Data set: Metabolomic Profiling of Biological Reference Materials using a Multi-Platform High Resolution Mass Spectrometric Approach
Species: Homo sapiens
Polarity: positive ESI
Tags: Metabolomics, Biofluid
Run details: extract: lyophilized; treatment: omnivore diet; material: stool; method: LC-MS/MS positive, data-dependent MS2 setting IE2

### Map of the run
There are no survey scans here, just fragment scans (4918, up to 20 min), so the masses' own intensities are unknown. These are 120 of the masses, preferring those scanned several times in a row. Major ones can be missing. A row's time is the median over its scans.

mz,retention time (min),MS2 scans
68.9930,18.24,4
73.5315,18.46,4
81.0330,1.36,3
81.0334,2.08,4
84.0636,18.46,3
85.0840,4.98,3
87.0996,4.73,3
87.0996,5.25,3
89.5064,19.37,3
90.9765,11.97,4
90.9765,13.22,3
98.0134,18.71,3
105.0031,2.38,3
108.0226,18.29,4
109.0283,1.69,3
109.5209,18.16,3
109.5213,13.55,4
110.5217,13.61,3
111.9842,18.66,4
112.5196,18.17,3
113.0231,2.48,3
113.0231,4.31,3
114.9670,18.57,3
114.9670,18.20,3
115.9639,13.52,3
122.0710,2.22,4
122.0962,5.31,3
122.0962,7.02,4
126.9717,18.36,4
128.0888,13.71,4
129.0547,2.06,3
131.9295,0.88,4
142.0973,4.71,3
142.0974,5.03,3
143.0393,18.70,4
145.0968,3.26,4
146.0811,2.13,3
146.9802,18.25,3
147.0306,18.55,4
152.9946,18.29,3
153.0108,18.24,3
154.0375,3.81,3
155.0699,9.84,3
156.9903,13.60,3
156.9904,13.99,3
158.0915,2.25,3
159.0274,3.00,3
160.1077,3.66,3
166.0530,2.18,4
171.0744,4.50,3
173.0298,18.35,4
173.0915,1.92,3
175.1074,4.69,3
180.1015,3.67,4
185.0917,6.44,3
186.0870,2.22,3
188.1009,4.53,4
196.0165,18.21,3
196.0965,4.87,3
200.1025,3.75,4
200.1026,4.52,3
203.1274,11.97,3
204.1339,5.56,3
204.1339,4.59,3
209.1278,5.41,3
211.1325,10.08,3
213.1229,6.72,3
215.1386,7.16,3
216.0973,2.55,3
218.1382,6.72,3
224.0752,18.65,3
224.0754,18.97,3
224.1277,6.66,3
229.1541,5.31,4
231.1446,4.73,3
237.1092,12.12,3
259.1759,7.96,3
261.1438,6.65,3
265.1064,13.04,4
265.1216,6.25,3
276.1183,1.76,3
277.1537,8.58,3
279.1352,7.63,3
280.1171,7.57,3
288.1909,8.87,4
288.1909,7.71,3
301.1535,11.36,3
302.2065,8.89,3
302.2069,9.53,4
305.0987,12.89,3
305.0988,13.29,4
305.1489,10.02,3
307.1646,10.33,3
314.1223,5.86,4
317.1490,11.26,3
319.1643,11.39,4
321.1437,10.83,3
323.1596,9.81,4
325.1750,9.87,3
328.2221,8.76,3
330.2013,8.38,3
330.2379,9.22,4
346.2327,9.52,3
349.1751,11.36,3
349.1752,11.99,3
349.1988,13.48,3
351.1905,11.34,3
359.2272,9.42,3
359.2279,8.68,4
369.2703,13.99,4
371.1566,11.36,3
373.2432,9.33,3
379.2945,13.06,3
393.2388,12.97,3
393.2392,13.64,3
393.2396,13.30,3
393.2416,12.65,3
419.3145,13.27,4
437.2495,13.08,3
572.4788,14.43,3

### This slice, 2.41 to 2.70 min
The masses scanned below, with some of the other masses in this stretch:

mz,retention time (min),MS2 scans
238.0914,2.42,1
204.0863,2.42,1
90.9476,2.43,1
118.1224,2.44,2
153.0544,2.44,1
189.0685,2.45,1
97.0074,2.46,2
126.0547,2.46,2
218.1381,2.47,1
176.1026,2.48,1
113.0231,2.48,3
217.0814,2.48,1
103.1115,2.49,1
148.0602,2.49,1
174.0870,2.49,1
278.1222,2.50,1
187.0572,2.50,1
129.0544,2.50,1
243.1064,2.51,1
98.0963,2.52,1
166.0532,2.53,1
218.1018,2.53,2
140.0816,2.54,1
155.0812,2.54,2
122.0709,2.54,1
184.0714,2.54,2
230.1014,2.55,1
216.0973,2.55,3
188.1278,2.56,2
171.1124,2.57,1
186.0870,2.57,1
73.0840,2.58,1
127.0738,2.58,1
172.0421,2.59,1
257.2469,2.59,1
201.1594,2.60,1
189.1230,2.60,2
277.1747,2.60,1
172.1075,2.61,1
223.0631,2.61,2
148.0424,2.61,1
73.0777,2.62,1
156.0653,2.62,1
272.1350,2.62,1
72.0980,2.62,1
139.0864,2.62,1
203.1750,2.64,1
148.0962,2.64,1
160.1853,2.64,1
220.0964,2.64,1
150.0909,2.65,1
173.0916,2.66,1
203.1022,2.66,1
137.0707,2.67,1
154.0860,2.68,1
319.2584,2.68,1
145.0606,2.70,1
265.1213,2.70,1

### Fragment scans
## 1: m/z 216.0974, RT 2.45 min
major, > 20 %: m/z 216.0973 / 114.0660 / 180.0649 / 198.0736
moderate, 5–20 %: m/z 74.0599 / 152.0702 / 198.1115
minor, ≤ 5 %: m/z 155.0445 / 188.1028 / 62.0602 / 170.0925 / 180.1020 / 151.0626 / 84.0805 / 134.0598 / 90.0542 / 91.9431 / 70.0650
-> Likely formula C8H13N3O4 ([M+H]+, ion C8H14N3O4+).
Peak assignments:
216.0973 precursor
188.1028 C7H14N3O3+
170.0925 C7H12N3O2+
155.0445 C6H7N2O3+
114.0660 C4H8N3O+
74.0599 C3H8NO+
62.0602 C2H8NO+

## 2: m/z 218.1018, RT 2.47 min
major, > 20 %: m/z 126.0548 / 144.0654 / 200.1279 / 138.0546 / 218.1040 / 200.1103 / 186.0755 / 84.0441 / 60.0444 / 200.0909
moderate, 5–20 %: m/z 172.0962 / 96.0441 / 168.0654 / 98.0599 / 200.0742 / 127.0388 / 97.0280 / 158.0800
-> Composition C9H16NO5+; not identified further.
Chance of each structure for C9H17NO6 [M+H-H2O]+:
COC1C(O)C(CO)OC(O)C1NC(C)=O, p=0.19
Methyl 2-acetamido-2-deoxy-glucopyranoside, COC1OC(CO)C(O)C(O)C1NC(C)=O, p=0.16
other, p=0.65
Peak assignments:
218.1040 precursor
200.0909 C9H14NO4+
186.0755 C8H12NO4+
172.0962 C8H14NO3+
168.0654 C8H10NO3+
158.0800 C7H12NO3+
144.0654 C6H10NO3+
138.0546 C7H8NO2+
127.0388 C6H7O3+
126.0548 C6H8NO2+
98.0599 C5H8NO+
97.0280 C5H5O2+
96.0441 C5H6NO+
84.0441 C4H6NO+
60.0444 C2H6NO+

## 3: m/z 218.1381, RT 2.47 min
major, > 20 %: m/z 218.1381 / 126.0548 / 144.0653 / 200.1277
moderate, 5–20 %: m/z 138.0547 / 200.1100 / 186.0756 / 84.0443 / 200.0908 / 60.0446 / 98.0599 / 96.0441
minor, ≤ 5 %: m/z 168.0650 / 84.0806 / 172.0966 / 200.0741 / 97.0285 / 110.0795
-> Ion formula probably C10H20NO4+.
Peak assignments:
218.1381 precursor
200.1277 C10H18NO3+
172.0966 C8H14NO3+
144.0653 C6H10NO3+
138.0547 C7H8NO2+
98.0599 C5H8NO+
97.0285 C5H5O2+
96.0441 C5H6NO+
84.0806 C5H10N+
84.0443 C4H6NO+
60.0446 C2H6NO+

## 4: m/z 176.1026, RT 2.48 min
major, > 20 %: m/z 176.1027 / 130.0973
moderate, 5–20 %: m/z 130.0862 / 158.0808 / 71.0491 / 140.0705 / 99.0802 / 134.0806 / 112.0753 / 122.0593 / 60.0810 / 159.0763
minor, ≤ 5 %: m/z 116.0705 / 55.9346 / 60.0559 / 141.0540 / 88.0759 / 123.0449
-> Likely formula C6H13N3O3 ([M+H]+, ion C6H14N3O3+).
Chance of each structure for C6H13N3O3 [M+H]+:
5-Guanidino-2-hydroxypentanoic acid, N=C(N)NCCCC(O)C(=O)O, p=0.18
other, p=0.82
Peak assignments:
176.1027 precursor
159.0763 C6H11N2O3+
134.0806 C5H12NO3+
130.0973 C5H12N3O+
116.0705 C5H10NO2+
88.0759 C4H10NO+
71.0491 C4H7O+
60.0810 C3H10N+

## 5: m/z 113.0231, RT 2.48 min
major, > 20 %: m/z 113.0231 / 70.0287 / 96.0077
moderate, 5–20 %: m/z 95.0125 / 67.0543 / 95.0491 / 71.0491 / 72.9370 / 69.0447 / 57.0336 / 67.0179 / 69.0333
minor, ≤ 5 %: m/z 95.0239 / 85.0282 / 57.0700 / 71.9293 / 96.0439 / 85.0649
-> Composition C5H5O3+; not identified further. A better scan would help confirm this.

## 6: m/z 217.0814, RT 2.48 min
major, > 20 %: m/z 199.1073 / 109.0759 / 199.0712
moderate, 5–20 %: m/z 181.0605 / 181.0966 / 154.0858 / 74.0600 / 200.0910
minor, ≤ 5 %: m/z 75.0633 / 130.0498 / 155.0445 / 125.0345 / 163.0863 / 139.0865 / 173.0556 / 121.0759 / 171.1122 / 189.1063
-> Ion formula probably C8H13N2O5+.

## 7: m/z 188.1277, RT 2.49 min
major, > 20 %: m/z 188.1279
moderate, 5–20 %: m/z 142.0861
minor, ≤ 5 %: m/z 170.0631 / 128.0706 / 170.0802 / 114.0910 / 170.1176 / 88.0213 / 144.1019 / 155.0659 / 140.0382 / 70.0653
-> Likely formula C9H17NO3 ([M+H]+, ion C9H18NO3+).
Peak assignments:
188.1279 precursor
170.1176 C9H16NO2+
144.1019 C7H14NO2+
142.0861 C7H12NO2+
128.0706 C6H10NO2+
114.0910 C6H12NO+
70.0653 C4H8N+

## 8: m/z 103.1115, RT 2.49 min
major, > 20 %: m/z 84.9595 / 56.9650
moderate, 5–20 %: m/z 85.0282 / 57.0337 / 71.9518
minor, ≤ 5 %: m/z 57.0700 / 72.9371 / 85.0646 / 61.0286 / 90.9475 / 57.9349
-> Likely formula C6H14O ([M+H]+, ion C6H15O+). Some main peaks are unassigned, so the spectrum may be mixed.

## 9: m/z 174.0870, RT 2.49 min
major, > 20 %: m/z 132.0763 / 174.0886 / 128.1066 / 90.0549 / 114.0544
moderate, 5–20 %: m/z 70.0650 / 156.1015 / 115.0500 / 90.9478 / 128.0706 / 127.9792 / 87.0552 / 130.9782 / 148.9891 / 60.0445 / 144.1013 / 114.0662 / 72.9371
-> Likely formula C6H11N3O3 ([M+H]+, ion C6H12N3O3+). Class: Carboxylic acids and derivatives.
Chance of each structure for C6H11N3O3 [M+H]+:
2-oxoarginine, N=C(N)NCCCC(=O)C(=O)O, p=0.16
3-[[acetamido(amino)methylidene]amino]propanoic acid, CC(=O)NC(N)=NCCC(=O)O, p=0.13
other, p=0.71
Peak assignments:
174.0886 precursor
132.0763 C4H10N3O2+
115.0500 C4H7N2O2+
114.0662 C4H8N3O+
114.0544 C5H8NO2+
90.0549 C3H8NO2+
87.0552 C3H7N2O+
70.0650 C4H8N+
60.0445 C2H6NO+

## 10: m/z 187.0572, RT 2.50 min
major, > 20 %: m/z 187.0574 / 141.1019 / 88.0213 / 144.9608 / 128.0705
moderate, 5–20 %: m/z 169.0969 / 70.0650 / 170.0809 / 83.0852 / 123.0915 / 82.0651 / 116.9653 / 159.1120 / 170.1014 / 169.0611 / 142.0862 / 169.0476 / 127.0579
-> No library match. No formula scored well. Small ions: 82.0651 C5H8N+.

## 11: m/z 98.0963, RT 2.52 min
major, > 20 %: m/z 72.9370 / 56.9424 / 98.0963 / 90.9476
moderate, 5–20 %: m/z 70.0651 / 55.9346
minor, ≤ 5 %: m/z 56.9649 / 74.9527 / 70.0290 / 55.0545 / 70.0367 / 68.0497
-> Composition C6H12N+; not identified further. Some main peaks are unassigned, so the spectrum may be mixed.

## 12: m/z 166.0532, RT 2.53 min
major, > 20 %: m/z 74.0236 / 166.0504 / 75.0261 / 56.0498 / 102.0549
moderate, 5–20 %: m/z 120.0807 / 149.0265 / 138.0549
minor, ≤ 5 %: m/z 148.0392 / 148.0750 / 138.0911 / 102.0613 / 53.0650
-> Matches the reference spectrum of Methionine sulfoxide. Formula C5H11NO3S, ion [M+H]+, structure CS(=O)CCC(N)C(=O)O. Belongs to Organic acids and derivatives / Carboxylic acids and derivatives.
Peak assignments:
149.0265 C5H9O3S+
102.0549 C4H8NO2+
74.0236 C2H4NO2+
56.0498 C3H6N+

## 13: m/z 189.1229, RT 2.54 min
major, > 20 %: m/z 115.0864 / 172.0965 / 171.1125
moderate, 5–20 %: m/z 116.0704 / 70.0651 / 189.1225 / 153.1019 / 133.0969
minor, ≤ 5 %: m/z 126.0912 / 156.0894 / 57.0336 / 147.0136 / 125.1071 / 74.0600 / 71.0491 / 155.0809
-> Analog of 3-hydroxybutyroyl ornithine (CC(O)CC(=O)NC(CCCN)C(=O)O); mass difference -30.0106, -CH2O. Ion C8H17N2O3+, neutral C8H16N2O3. The formula is firmer than the structure.
Peak assignments:
189.1225 precursor
172.0965 C8H14NO3+
171.1125 C8H15N2O2+
153.1019 C8H13N2O+
133.0969 C5H13N2O2+
126.0912 C7H12NO+
116.0704 C5H10NO2+
115.0864 C5H11N2O+
70.0651 C4H8N+
57.0336 C3H5O+

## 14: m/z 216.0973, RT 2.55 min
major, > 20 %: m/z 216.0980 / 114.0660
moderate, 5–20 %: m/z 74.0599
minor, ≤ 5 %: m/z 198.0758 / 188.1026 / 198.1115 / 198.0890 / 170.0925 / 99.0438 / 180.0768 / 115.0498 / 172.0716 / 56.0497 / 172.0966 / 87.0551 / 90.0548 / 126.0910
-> Likely formula C8H13N3O4 ([M+H]+, ion C8H14N3O4+).
Peak assignments:
216.0980 precursor
188.1026 C7H14N3O3+
114.0660 C4H8N3O+
74.0599 C3H8NO+

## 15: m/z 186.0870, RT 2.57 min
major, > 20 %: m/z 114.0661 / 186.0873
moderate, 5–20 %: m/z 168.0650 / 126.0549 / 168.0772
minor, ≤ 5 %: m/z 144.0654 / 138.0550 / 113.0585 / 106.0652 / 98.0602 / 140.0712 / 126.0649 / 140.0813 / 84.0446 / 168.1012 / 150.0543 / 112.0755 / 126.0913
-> Likely formula C7H11N3O3 ([M+H]+, ion C7H12N3O3+).
Peak assignments:
186.0873 precursor
168.0772 C7H10N3O2+
144.0654 C6H10NO3+
126.0549 C6H8NO2+
114.0661 C4H8N3O+

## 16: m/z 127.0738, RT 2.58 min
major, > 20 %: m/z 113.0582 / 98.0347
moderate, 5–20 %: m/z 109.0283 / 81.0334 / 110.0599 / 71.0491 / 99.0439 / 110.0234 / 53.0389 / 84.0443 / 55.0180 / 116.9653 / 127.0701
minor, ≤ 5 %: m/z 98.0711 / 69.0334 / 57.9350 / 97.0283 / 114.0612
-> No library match. No formula scored well. Small ions: 99.0439 C5H7O2+, 98.0347 C3H4N3O+, 84.0443 C4H6NO+, 81.0334 C5H5O+, 71.0491 C4H7O+, 55.0180 C3H3O+, 53.0389 C4H5+.

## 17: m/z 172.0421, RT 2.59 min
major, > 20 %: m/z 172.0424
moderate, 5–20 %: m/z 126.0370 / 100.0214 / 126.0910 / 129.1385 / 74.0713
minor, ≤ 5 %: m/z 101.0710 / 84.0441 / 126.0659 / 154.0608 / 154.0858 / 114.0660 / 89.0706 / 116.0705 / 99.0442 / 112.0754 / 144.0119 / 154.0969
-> Likely formula C7H9NO2S ([M+H]+, ion C7H10NO2S+).

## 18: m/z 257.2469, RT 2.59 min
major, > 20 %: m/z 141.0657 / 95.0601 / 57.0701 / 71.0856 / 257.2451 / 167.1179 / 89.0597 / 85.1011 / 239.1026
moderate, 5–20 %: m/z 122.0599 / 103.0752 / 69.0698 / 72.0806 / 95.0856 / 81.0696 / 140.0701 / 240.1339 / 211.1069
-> Likely formula C16H32O2 ([M+H]+, ion C16H33O2+).

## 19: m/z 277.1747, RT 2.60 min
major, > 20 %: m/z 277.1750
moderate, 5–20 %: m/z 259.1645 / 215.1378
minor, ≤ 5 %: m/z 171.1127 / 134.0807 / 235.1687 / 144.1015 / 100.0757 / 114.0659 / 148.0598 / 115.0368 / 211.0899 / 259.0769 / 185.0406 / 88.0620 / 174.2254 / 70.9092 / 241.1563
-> Likely formula C12H24N2O5 ([M+H]+, ion C12H25N2O5+). A better scan would help confirm this.
Peak assignments:
277.1750 precursor
259.1645 C12H23N2O4+
215.1378 C10H19N2O3+
171.1127 C8H15N2O2+
148.0598 C5H10NO4+
144.1015 C7H14NO2+
134.0807 C5H12NO3+
100.0757 C5H10NO+

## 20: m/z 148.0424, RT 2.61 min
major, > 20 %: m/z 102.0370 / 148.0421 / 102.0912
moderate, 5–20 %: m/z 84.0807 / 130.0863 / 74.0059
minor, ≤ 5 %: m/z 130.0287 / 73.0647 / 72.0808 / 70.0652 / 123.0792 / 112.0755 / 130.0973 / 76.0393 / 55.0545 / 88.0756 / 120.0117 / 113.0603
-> Likely formula C5H9NO2S ([M+H]+, ion C5H10NO2S+). Class: Carboxylic acids and derivatives.
Chance of each structure for C5H9NO2S [M+H]+:
thiomorpholine-3-carboxylic acid, O=C(O)C1CSCCN1, p=0.07
1,3-thiazinane-4-carboxylic acid, O=C(O)C1CCSCN1, p=0.04
other, p=0.89
Peak assignments:
148.0421 precursor
102.0370 C4H8NS+
84.0807 C5H10N+
74.0059 C2H4NS+
73.0647 C4H9O+

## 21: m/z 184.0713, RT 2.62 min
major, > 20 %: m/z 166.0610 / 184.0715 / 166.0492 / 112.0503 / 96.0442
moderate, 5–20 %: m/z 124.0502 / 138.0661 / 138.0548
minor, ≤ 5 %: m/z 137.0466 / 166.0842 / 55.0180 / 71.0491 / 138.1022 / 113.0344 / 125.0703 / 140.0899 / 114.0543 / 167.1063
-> Likely formula C7H9N3O3 ([M+H]+, ion C7H10N3O3+).
Chance of each structure for C7H9N3O3 [M+H]+:
3-[(2-oxo-1H-pyrimidin-6-yl)amino]propanoic acid, O=C(O)CCNc1ccnc(=O)[nH]1, p=0.25
3-[(6-oxo-1H-pyrimidin-2-yl)amino]propanoic acid, O=C(O)CCNc1nccc(=O)[nH]1, p=0.06
other, p=0.69
Peak assignments:
184.0715 precursor
166.0610 C7H8N3O2+
138.0661 C6H8N3O+
124.0502 C5H6N3O+
112.0503 C4H6N3O+
96.0442 C5H6NO+

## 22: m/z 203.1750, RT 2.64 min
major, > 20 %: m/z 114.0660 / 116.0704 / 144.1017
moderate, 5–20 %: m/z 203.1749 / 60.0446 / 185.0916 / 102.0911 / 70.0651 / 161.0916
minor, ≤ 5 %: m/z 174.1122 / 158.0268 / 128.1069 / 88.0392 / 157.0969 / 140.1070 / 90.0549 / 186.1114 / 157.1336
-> Composition C10H23N2O2+; not identified further.

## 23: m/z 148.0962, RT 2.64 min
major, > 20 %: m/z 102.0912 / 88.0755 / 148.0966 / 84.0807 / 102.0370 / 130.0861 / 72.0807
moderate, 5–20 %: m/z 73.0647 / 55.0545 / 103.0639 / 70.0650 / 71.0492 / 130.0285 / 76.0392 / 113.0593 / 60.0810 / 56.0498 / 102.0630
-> Composition C6H14NO3+; not identified further. Class: Carboxylic acids and derivatives.
Peak assignments:
148.0966 precursor
130.0861 C6H12NO2+
113.0593 C6H9O2+
102.0912 C5H12NO+
88.0755 C4H10NO+
84.0807 C5H10N+
76.0392 C2H6NO2+
73.0647 C4H9O+
72.0807 C4H10N+
71.0492 C4H7O+
70.0650 C4H8N+
60.0810 C3H10N+
56.0498 C3H6N+
55.0545 C4H7+

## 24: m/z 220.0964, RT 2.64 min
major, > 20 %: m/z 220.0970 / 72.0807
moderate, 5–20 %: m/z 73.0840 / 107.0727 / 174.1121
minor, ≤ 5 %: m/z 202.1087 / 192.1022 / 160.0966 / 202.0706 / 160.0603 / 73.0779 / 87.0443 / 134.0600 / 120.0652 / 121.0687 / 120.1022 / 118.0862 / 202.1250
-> Ion formula probably C12H14NO3+.
Peak assignments:
220.0970 precursor
192.1022 C11H14NO2+
134.0600 C8H8NO+
120.0652 C4H10NO3+
107.0727 C7H9N+•
87.0443 C4H7O2+
72.0807 C4H10N+

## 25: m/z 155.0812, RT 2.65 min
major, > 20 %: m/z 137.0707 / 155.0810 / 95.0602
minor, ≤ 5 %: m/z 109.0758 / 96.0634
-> Likely formula C7H10N2O2 ([M+H]+, ion C7H11N2O2+).
Peak assignments:
155.0810 precursor
137.0707 C7H9N2O+
109.0758 C6H9N2+
95.0602 C5H7N2+

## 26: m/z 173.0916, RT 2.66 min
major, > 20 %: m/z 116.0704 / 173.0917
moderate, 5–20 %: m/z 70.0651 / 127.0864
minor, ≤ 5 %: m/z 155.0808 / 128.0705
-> [M+H]+ of C7H12N2O3: Glycyl-L-proline, NCC(=O)N1CCCC1C(=O)O, or an isomer much like it. Class: Carboxylic acids and derivatives.
Peak assignments:
173.0917 precursor
127.0864 C6H11N2O+
116.0704 C5H10NO2+
70.0651 C4H8N+

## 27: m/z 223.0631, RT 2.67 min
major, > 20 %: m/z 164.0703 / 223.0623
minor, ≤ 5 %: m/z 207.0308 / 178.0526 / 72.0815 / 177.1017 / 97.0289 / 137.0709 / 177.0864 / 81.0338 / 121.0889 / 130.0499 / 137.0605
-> Likely siloxane background ion. A better scan would help confirm this.

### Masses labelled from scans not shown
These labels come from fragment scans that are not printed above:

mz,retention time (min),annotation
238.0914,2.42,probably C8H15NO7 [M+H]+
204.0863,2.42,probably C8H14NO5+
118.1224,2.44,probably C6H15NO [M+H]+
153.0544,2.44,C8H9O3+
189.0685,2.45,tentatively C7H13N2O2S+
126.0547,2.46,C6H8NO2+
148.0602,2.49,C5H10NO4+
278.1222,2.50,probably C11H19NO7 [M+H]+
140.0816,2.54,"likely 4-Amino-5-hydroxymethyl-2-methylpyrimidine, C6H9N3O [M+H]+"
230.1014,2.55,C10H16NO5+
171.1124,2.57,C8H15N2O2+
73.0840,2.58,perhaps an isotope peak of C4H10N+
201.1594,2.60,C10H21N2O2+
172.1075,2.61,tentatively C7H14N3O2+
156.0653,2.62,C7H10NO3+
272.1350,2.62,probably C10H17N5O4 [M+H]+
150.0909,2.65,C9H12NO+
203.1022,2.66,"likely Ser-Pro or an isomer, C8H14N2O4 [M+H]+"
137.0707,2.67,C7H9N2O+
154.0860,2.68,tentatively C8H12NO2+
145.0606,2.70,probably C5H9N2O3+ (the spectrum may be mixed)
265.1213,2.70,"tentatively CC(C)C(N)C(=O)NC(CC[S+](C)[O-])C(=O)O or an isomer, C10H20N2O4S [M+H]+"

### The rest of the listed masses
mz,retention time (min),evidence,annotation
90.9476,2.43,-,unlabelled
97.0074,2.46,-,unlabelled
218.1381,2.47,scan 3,tentatively C10H20NO4+
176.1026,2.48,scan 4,probably C6H13N3O3 [M+H]+
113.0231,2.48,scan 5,probably C5H5O3+
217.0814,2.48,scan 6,tentatively C8H13N2O5+
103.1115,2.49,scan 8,probably C6H14O [M+H]+ (the spectrum may be mixed)
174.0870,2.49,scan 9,probably C6H11N3O3 [M+H]+
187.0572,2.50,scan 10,unlabelled
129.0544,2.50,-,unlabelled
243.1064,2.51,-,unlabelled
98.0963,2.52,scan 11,probably C6H12N+ (the spectrum may be mixed)
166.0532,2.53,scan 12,"putatively Methionine sulfoxide, C5H11NO3S [M+H]+"
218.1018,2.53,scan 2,C9H16NO5+
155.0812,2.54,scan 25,probably C7H10N2O2 [M+H]+
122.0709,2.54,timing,probably [M+H-H2O]+ of the molecule that gives 140.0816 (likely 4-Amino-5-hydroxymethyl-2-methylpyrimidine)
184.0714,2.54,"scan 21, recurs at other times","probably C7H9N3O3 [M+H]+ (perhaps background, or a peak's tail)"
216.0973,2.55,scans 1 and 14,probably C8H13N3O4 [M+H]+
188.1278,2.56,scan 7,probably C9H17NO3 [M+H]+
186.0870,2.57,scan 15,probably C7H11N3O3 [M+H]+
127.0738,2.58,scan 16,unlabelled
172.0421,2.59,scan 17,probably C7H9NO2S [M+H]+
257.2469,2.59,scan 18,probably C16H32O2 [M+H]+
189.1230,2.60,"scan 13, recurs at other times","C8H17N2O3+ (perhaps background, or a peak's tail)"
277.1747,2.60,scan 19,probably C12H24N2O5 [M+H]+
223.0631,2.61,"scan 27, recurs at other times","probably a siloxane background ion (perhaps background, or a peak's tail)"
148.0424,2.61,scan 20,probably C5H9NO2S [M+H]+
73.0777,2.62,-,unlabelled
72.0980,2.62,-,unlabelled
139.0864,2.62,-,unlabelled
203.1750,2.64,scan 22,probably C10H23N2O2+
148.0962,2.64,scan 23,C6H14NO3+
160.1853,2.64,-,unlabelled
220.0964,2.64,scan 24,tentatively C12H14NO3+
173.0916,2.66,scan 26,"Glycyl-L-proline or an isomer, C7H12N2O3 [M+H]+"
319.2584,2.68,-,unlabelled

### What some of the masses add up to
- At 2.54 min, 2 masses probably come from one molecule, likely 4-Amino-5-hydroxymethyl-2-methylpyrimidine (C6H9N3O): 140.0816 [M+H]+ and 122.0709 [M+H-H2O]+.